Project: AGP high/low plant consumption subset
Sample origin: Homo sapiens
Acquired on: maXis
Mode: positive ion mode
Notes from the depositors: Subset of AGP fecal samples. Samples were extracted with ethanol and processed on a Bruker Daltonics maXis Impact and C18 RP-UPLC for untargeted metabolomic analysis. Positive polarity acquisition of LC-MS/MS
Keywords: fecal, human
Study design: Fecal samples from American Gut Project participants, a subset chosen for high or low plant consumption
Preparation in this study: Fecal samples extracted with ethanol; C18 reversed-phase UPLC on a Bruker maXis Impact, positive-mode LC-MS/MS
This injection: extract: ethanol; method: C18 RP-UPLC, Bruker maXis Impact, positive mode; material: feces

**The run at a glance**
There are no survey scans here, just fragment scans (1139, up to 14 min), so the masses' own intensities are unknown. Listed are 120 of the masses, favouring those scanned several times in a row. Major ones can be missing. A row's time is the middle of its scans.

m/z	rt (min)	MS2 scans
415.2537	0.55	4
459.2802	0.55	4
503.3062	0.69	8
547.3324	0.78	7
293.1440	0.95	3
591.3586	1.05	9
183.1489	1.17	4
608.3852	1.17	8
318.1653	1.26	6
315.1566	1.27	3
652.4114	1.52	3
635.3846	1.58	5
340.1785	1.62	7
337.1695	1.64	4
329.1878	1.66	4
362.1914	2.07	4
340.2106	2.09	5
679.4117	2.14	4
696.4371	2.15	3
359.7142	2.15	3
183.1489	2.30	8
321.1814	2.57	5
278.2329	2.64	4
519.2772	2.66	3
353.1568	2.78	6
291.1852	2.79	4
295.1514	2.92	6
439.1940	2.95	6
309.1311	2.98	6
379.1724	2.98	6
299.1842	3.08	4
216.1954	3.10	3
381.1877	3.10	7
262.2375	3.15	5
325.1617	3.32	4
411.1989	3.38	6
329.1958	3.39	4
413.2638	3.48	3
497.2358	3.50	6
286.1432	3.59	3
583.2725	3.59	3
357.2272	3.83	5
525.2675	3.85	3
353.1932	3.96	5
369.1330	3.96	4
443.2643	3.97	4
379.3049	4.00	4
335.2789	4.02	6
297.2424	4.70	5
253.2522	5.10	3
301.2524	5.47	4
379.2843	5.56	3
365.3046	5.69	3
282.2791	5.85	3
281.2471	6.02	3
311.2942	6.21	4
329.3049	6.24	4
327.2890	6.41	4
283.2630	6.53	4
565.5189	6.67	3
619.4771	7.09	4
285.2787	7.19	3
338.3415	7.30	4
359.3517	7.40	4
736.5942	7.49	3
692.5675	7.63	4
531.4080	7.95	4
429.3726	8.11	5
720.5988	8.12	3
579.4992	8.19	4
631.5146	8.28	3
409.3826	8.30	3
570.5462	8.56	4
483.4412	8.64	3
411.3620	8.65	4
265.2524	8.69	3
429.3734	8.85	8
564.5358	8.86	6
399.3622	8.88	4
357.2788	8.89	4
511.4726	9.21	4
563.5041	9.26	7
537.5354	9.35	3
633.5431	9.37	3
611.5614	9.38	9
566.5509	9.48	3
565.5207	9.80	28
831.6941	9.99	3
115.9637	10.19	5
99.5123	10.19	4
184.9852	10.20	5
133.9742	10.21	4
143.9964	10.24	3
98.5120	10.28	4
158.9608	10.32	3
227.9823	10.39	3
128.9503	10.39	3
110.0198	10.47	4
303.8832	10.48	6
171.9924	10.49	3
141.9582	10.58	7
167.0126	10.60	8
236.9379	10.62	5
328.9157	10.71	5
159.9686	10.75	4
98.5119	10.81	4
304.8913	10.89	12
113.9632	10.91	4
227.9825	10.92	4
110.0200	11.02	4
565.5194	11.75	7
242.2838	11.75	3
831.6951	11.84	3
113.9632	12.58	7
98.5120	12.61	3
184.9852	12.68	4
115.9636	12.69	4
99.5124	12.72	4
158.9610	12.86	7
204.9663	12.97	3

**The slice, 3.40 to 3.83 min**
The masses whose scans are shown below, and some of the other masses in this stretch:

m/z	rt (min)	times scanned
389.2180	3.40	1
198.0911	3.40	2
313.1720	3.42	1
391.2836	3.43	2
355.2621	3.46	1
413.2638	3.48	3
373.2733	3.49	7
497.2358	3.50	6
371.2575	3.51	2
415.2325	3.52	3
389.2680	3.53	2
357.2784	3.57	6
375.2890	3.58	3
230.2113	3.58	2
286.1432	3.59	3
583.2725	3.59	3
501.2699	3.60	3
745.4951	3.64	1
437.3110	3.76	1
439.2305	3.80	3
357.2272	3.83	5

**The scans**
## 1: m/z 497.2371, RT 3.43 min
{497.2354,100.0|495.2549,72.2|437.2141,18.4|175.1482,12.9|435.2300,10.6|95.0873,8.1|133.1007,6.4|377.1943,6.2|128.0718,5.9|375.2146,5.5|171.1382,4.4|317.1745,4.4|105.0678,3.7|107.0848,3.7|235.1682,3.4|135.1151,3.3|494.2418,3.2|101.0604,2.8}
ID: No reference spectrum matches. No confident formula. By mass alone: 171.1382 C10H19O2+, 133.1007 C10H13+, 107.0848 C8H11+.

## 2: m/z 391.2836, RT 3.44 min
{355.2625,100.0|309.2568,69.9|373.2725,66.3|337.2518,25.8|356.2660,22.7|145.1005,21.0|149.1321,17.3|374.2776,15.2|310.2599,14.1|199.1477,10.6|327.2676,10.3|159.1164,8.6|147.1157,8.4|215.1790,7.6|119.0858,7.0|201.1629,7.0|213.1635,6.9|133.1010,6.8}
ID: [M+H]+ of 12-Ketolithocholic acid (C24H38O4); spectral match. CC(CCC(=O)O)C1CCC2C3CCC4CC(O)CCC4(C)C3CC(=O)C12C.
Assigned peaks:
  m/z 119.0858 C9H11+
  m/z 133.1010 C10H13+
  m/z 145.1005 C11H13+
  m/z 147.1157 C11H15+
  m/z 149.1321 C11H17+
  m/z 159.1164 C12H15+
  m/z 199.1477 C15H19+
  m/z 201.1629 C15H21+
  m/z 213.1635 C16H21+
  m/z 215.1790 C16H23+
  m/z 309.2568 C23H33+
  m/z 327.2676 C23H35O+
  m/z 337.2518 C24H33O+
  m/z 355.2625 C24H35O2+
  m/z 373.2725 C24H37O3+

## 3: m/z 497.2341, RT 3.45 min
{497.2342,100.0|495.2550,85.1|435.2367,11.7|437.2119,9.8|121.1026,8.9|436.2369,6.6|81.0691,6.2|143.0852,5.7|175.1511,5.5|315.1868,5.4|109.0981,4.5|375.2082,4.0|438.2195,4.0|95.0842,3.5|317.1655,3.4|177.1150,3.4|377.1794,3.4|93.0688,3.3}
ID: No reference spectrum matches. No confident formula. Mass differences fit C2H4O2 to 437.2119. By mass alone: 143.0852 C11H11+, 81.0691 C6H9+.

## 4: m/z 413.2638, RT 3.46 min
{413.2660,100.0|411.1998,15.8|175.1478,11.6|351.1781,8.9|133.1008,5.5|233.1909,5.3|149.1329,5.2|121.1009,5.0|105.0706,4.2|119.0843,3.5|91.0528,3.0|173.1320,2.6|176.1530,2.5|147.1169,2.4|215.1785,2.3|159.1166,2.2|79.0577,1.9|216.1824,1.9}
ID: Tentative composition C24H38NaO4+. Another ion of the same compound would help confirm this. (p = 0.76).
Assigned peaks:
  m/z 105.0706 C8H9+
  m/z 119.0843 C9H11+
  m/z 121.1009 C9H13+
  m/z 133.1008 C10H13+
  m/z 147.1169 C11H15+
  m/z 149.1329 C11H17+
  m/z 159.1166 C12H15+
  m/z 173.1320 C13H17+
  m/z 175.1478 C13H19+
  m/z 215.1785 C16H23+
  m/z 413.2660 precursor

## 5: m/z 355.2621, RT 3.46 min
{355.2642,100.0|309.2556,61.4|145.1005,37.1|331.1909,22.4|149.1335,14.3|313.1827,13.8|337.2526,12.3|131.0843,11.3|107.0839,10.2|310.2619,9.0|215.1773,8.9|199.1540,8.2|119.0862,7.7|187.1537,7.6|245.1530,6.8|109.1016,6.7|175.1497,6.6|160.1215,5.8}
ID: Appears at about the same time as scan 2, and the two masses fit one molecule, C24H38O4, as [M+H]+ there and [M+H-2H2O]+ here. The ion is then C24H35O2+.

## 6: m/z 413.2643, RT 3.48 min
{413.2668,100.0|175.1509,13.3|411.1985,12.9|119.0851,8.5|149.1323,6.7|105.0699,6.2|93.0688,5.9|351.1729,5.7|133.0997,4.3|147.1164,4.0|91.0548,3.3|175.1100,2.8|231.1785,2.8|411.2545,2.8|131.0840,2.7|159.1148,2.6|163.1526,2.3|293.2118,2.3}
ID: Tentative composition C24H38NaO4+. Another ion of the same compound would help confirm this.

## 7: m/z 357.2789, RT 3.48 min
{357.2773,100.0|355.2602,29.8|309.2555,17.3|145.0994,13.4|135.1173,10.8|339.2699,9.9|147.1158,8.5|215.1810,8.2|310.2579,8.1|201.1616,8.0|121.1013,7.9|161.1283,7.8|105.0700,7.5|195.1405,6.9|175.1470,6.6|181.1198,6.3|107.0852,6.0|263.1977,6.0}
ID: The ion is C24H37O2+.

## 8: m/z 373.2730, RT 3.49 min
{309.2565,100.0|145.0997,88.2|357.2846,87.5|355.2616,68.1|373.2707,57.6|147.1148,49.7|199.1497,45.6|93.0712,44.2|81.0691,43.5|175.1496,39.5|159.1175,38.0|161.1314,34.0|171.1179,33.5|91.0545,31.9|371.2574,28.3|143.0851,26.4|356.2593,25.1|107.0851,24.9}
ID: Appears at about the same time as scan 2, and together they fit one molecule, C24H38O4, as [M+H]+ there and [M+H-H2O]+ here. So this ion is probably C24H37O3+.

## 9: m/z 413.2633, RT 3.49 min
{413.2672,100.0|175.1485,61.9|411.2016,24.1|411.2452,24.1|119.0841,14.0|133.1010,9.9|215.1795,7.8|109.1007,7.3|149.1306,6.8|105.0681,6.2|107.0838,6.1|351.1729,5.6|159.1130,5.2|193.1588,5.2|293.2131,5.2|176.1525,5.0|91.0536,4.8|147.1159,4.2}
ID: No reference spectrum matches. No confident formula. By mass alone: 159.1130 C7H15N2O2+, 147.1159 C11H15+, 133.1010 C10H13+, 109.1007 C8H13+, 91.0536 C7H7+.

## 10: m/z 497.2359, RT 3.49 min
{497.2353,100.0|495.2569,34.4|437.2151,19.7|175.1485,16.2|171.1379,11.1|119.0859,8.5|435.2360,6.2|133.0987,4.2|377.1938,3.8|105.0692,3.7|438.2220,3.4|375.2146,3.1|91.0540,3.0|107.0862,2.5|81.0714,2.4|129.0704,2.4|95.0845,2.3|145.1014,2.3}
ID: Tentative composition C23H38NaO10+. (p = 0.68).
Assigned peaks:
  m/z 91.0540 C7H7+
  m/z 95.0845 C7H11+
  m/z 105.0692 C8H9+
  m/z 107.0862 C8H11+
  m/z 119.0859 C9H11+
  m/z 129.0704 C10H9+
  m/z 145.1014 C11H13+
  m/z 171.1379 C10H19O2+
  m/z 175.1485 C13H19+
  m/z 435.2360 C22H36NaO7+
  m/z 497.2353 precursor

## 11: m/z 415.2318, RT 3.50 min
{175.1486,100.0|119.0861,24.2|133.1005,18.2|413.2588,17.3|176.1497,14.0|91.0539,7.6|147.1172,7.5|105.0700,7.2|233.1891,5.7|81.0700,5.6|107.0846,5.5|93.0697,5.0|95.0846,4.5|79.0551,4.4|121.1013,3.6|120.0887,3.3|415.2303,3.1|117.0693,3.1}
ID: Tentative composition C21H35O8+. This scan alone may not settle the call. (p = 0.89).
Assigned peaks:
  m/z 81.0700 C6H9+
  m/z 91.0539 C7H7+
  m/z 93.0697 C7H9+
  m/z 95.0846 C7H11+
  m/z 105.0700 C8H9+
  m/z 107.0846 C8H11+
  m/z 119.0861 C9H11+
  m/z 133.1005 C10H13+
  m/z 147.1172 C11H15+
  m/z 175.1486 C13H19+
  m/z 233.1891 C16H25O+
  m/z 415.2303 precursor

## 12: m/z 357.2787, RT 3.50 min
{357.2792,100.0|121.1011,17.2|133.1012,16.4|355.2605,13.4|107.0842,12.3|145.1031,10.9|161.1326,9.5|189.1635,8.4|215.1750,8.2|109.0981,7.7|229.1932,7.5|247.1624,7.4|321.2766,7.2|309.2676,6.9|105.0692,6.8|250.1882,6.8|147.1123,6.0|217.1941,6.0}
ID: The ion is C24H37O2+.

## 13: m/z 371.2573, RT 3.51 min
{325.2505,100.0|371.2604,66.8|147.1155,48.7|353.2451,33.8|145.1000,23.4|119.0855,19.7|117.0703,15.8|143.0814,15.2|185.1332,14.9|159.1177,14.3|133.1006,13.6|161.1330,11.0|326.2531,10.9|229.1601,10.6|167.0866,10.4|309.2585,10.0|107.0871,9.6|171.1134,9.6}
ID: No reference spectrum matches. No confident formula. Mass differences fit CH2O2 to 325.2505. By mass alone: 143.0814 C6H11N2O2+, 133.1006 C10H13+, 119.0855 C9H11+, 117.0703 C9H9+.

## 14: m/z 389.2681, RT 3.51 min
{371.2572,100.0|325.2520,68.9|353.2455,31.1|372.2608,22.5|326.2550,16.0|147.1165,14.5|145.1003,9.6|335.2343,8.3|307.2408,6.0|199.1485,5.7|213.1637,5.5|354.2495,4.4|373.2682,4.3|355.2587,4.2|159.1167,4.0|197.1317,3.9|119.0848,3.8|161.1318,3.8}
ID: Tentatively 3,12-Diketocholanic acid, CC(CCC(=O)O)C1CCC2C3CCC4CC(=O)CCC4(C)C3CC(=O)C12C or a related isomer (C24H36O4, [M+H]+). (p = 0.51). Likely class: Steroids and steroid derivatives.
Assigned peaks:
  m/z 145.1003 C11H13+
  m/z 147.1165 C11H15+
  m/z 159.1167 C12H15+
  m/z 199.1485 C15H19+
  m/z 213.1637 C16H21+
  m/z 307.2408 C23H31+
  m/z 325.2520 C23H33O+
  m/z 353.2455 C24H33O2+
  m/z 371.2572 C24H35O3+
Possible structures for C24H36O4 [M+H]+ (probability):
  3,12-Diketocholanic acid, CC(CCC(=O)O)C1CCC2C3CCC4CC(=O)CCC4(C)C3CC(=O)C12C: 0.32
  7,12-Dioxo-5beta-cholan-24-oic acid, CC(CCC(=O)O)C1CCC2C3C(=O)CC4CCCCC4(C)C3CC(=O)C12C: 0.05
  none of these: 0.63

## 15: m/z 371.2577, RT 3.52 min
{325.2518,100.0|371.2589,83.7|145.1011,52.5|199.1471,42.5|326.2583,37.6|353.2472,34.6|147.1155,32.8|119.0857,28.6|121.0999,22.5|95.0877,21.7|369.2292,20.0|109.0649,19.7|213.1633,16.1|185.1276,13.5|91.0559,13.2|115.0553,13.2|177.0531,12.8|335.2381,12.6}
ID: Comes out with scan 14, and the two masses fit one molecule, C24H36O4, as [M+H]+ there and [M+H-H2O]+ here. So this ion is probably C24H35O3+.
Assigned peaks:
  m/z 109.0649 C7H9O+
  m/z 119.0857 C9H11+
  m/z 145.1011 C11H13+
  m/z 147.1155 C11H15+
  m/z 199.1471 C15H19+
  m/z 213.1633 C16H21+
  m/z 325.2518 C23H33O+
  m/z 326.2583 C23H34O+•
  m/z 353.2472 C24H33O2+
  m/z 371.2589 precursor
Possible structures for C24H34O3 [M+H]+ (probability):
  CC(CCC(=O)O)C1CCC2C3C=CC4C=CCCC4(C)C3CC(=O)C12C (in silico): 0.10
  3-Oxo-5beta-chola-8(14),11-dien-24-oic Acid, CC(CCC(=O)O)C1CCC2=C3CCC4CC(=O)CCC4(C)C3C=CC21C: 0.04
  none of these: 0.86

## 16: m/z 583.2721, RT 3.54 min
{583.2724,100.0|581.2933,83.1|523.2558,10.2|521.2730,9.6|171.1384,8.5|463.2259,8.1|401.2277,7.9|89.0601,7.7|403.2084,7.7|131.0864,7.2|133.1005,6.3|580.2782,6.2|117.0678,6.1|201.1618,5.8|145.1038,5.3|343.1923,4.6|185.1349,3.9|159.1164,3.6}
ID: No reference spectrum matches. No confident formula. By mass alone: 133.1005 C10H13+, 89.0601 C4H9O2+.

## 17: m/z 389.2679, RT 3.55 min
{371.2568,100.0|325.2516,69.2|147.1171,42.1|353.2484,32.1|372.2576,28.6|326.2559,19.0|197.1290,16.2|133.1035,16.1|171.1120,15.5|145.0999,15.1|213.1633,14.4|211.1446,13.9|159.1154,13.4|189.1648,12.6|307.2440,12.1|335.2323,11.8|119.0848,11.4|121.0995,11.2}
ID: Ion C24H37O4+, likely [M+H]+ of C24H36O4; structure open. (p = 0.79). Likely class: Steroids and steroid derivatives. This scan alone may not settle the call.
Assigned peaks:
  m/z 119.0848 C9H11+
  m/z 145.0999 C11H13+
  m/z 147.1171 C11H15+
  m/z 213.1633 C16H21+
  m/z 325.2516 C23H33O+
  m/z 371.2568 C24H35O3+
Possible structures for C24H36O4 [M+H]+ (probability):
  3,12-Diketocholanic acid, CC(CCC(=O)O)C1CCC2C3CCC4CC(=O)CCC4(C)C3CC(=O)C12C: 0.29
  7,12-Dioxo-5beta-cholan-24-oic acid, CC(CCC(=O)O)C1CCC2C3C(=O)CC4CCCCC4(C)C3CC(=O)C12C: 0.04
  none of these: 0.67

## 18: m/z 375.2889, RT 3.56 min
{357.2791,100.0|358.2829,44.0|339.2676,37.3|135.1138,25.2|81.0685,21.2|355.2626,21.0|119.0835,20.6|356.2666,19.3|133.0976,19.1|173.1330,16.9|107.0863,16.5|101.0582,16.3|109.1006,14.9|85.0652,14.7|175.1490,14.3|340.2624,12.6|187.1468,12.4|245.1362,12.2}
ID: The ion is C24H39O3+.

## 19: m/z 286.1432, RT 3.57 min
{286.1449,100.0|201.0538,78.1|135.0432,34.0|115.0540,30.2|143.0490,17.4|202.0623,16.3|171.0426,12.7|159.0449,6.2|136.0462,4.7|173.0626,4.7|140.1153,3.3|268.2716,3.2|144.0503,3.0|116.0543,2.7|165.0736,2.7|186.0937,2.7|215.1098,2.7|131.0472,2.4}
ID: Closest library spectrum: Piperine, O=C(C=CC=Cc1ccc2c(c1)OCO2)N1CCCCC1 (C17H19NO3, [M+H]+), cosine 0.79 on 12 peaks; too weak to name it. Formula candidates: C17H20NO3+ 0.90. If right, neutral C17H19NO3, [M+H]+. Assuming C17H20NO3+: assigned ions: 201.0538 C12H9O3+, 143.0490 C10H7O+, 135.0432 C8H7O2+, 115.0540 C9H7+.

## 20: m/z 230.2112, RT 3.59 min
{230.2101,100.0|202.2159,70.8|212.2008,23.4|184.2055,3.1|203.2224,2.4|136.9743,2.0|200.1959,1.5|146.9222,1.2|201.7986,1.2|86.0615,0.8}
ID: Ion C13H28NO2+, likely [M+H]+ of C13H27NO2; structure open. (p = 0.98).
Assigned peaks:
  m/z 184.2055 C12H26N+
  m/z 202.2159 C12H28NO+
  m/z 212.2008 C13H26NO+
  m/z 230.2101 precursor

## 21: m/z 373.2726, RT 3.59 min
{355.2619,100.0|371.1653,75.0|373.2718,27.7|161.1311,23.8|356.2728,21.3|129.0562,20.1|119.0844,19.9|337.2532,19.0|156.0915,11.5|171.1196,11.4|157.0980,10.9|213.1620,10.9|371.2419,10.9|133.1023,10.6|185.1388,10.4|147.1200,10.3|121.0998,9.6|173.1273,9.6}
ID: Comes out with scan 2, and the two masses fit one molecule, C24H38O4, as [M+H]+ there and [M+H-H2O]+ here. The ion is then C24H37O3+.

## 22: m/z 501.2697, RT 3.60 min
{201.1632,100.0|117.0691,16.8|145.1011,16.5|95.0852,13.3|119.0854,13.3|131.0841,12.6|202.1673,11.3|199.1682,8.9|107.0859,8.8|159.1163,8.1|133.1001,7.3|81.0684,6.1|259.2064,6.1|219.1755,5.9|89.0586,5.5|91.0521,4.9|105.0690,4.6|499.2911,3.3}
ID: Ion C25H41O10+, likely [M+H]+ of C25H40O10; structure open. (p = 0.79).
Assigned peaks:
  m/z 89.0586 C4H9O2+
  m/z 95.0852 C7H11+
  m/z 105.0690 C8H9+
  m/z 107.0859 C8H11+
  m/z 117.0691 C9H9+
  m/z 119.0854 C9H11+
  m/z 133.1001 C10H13+
  m/z 145.1011 C11H13+
  m/z 159.1163 C12H15+
  m/z 199.1682 C12H23O2+
  m/z 201.1632 C15H21+

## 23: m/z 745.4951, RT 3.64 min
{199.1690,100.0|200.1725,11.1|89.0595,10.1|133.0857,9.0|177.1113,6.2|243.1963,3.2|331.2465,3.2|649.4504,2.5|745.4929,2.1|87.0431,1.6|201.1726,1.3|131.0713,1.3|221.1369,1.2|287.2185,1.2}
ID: Tentatively CCCCCCCCCC(=O)OCCOCCOCCOCCOCCOCCOCCOCCOCCOCCOCCOCCOCCO (C36H72O15, [M+H]+). (p = 0.68). Likely class: Fatty Acyls.
Assigned peaks:
  m/z 89.0595 C4H9O2+
  m/z 133.0857 C6H13O3+
  m/z 177.1113 C8H17O4+
  m/z 199.1690 C12H23O2+
  m/z 745.4929 precursor
Possible structures for C36H72O15 [M+H]+ (probability):
  CCCCCCCCCC(=O)OCCOCCOCCOCCOCCOCCOCCOCCOCCOCCOCCOCCOCCO: 0.68
  none of these: 0.32

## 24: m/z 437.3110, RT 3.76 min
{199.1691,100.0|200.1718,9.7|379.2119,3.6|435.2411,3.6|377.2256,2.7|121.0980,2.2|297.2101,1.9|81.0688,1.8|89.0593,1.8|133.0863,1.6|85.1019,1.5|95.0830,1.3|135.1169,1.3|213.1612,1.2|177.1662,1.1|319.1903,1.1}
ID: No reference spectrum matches. Formula candidates: C22H45O8+ 0.41; C23H41N4O4+ 0.11.

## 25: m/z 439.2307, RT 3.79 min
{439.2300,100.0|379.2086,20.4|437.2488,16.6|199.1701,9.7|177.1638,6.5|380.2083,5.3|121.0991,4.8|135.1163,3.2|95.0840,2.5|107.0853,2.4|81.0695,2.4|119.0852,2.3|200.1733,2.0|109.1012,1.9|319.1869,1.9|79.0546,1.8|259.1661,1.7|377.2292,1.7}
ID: Ion C21H36NaO8+, likely [M+Na]+ of C21H36O8; structure open. (p = 0.96). Likely class: Carboxylic acids and derivatives.
Assigned peaks:
  m/z 79.0546 C6H7+
  m/z 81.0695 C6H9+
  m/z 107.0853 C8H11+
  m/z 109.1012 C8H13+
  m/z 119.0852 C9H11+
  m/z 135.1163 C10H15+
  m/z 177.1638 C13H21+
  m/z 259.1661 C15H24NaO2+
  m/z 319.1869 C17H28NaO4+
  m/z 377.2292 C20H34NaO5+
  m/z 379.2086 C19H32NaO6+
  m/z 439.2300 precursor

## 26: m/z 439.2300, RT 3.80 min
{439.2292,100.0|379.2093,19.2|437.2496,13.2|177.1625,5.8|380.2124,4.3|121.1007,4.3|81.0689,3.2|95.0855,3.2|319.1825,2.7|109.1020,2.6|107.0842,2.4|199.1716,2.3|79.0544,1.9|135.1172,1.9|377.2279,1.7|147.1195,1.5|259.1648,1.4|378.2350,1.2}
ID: Ion C21H36NaO8+, likely [M+Na]+ of C21H36O8; structure open. (p = 0.96). Likely class: Carboxylic acids and derivatives.
Assigned peaks:
  m/z 79.0544 C6H7+
  m/z 81.0689 C6H9+
  m/z 95.0855 C7H11+
  m/z 121.1007 C9H13+
  m/z 135.1172 C10H15+
  m/z 177.1625 C13H21+
  m/z 377.2279 C20H34NaO5+
  m/z 379.2093 C19H32NaO6+
  m/z 439.2292 precursor

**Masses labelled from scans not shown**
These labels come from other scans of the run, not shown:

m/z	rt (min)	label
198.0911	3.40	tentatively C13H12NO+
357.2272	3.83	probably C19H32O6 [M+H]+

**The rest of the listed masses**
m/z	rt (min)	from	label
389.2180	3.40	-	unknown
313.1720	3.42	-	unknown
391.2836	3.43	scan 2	putatively 12-Ketolithocholic acid, C24H38O4 [M+H]+
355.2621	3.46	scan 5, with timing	probably [M+H-2H2O]+ of the molecule that gives 391.2836 (putatively 12-Ketolithocholic acid)
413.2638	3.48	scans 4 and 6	tentatively C24H38NaO4+
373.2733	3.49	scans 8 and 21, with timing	probably [M+H-H2O]+ of the molecule that gives 391.2836 (putatively 12-Ketolithocholic acid)
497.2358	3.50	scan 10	tentatively C23H38NaO10+
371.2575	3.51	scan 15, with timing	probably [M+H-H2O]+ of the molecule that gives 389.2680 (tentatively 3,12-Diketocholanic acid or an isomer)
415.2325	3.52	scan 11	tentatively C21H35O8+
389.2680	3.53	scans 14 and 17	tentatively 3,12-Diketocholanic acid or an isomer, C24H36O4 [M+H]+
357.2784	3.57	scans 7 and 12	probably C24H37O2+
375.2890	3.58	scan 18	probably C24H39O3+
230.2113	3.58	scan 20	probably C13H27NO2 [M+H]+
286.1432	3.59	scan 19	unknown
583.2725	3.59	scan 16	unknown
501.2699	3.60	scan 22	probably C25H40O10 [M+H]+
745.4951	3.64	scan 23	tentatively CCCCCCCCCC(=O)OCCOCCOCCOCCOCCOCCOCCOCCOCCOCCOCCOCCOCCO, C36H72O15 [M+H]+, usually a lab contaminant
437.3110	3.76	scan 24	unknown
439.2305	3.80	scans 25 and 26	probably C21H36O8 [M+Na]+

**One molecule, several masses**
- At 3.43 min, 3 masses probably come from one molecule, putatively 12-Ketolithocholic acid (C24H38O4): 391.2836 [M+H]+, 373.2733 [M+H-H2O]+ and 355.2621 [M+H-2H2O]+.
- At 3.53 min, 2 masses probably come from one molecule, tentatively 3,12-Diketocholanic acid or an isomer (C24H36O4): 389.2680 [M+H]+ and 371.2575 [M+H-H2O]+.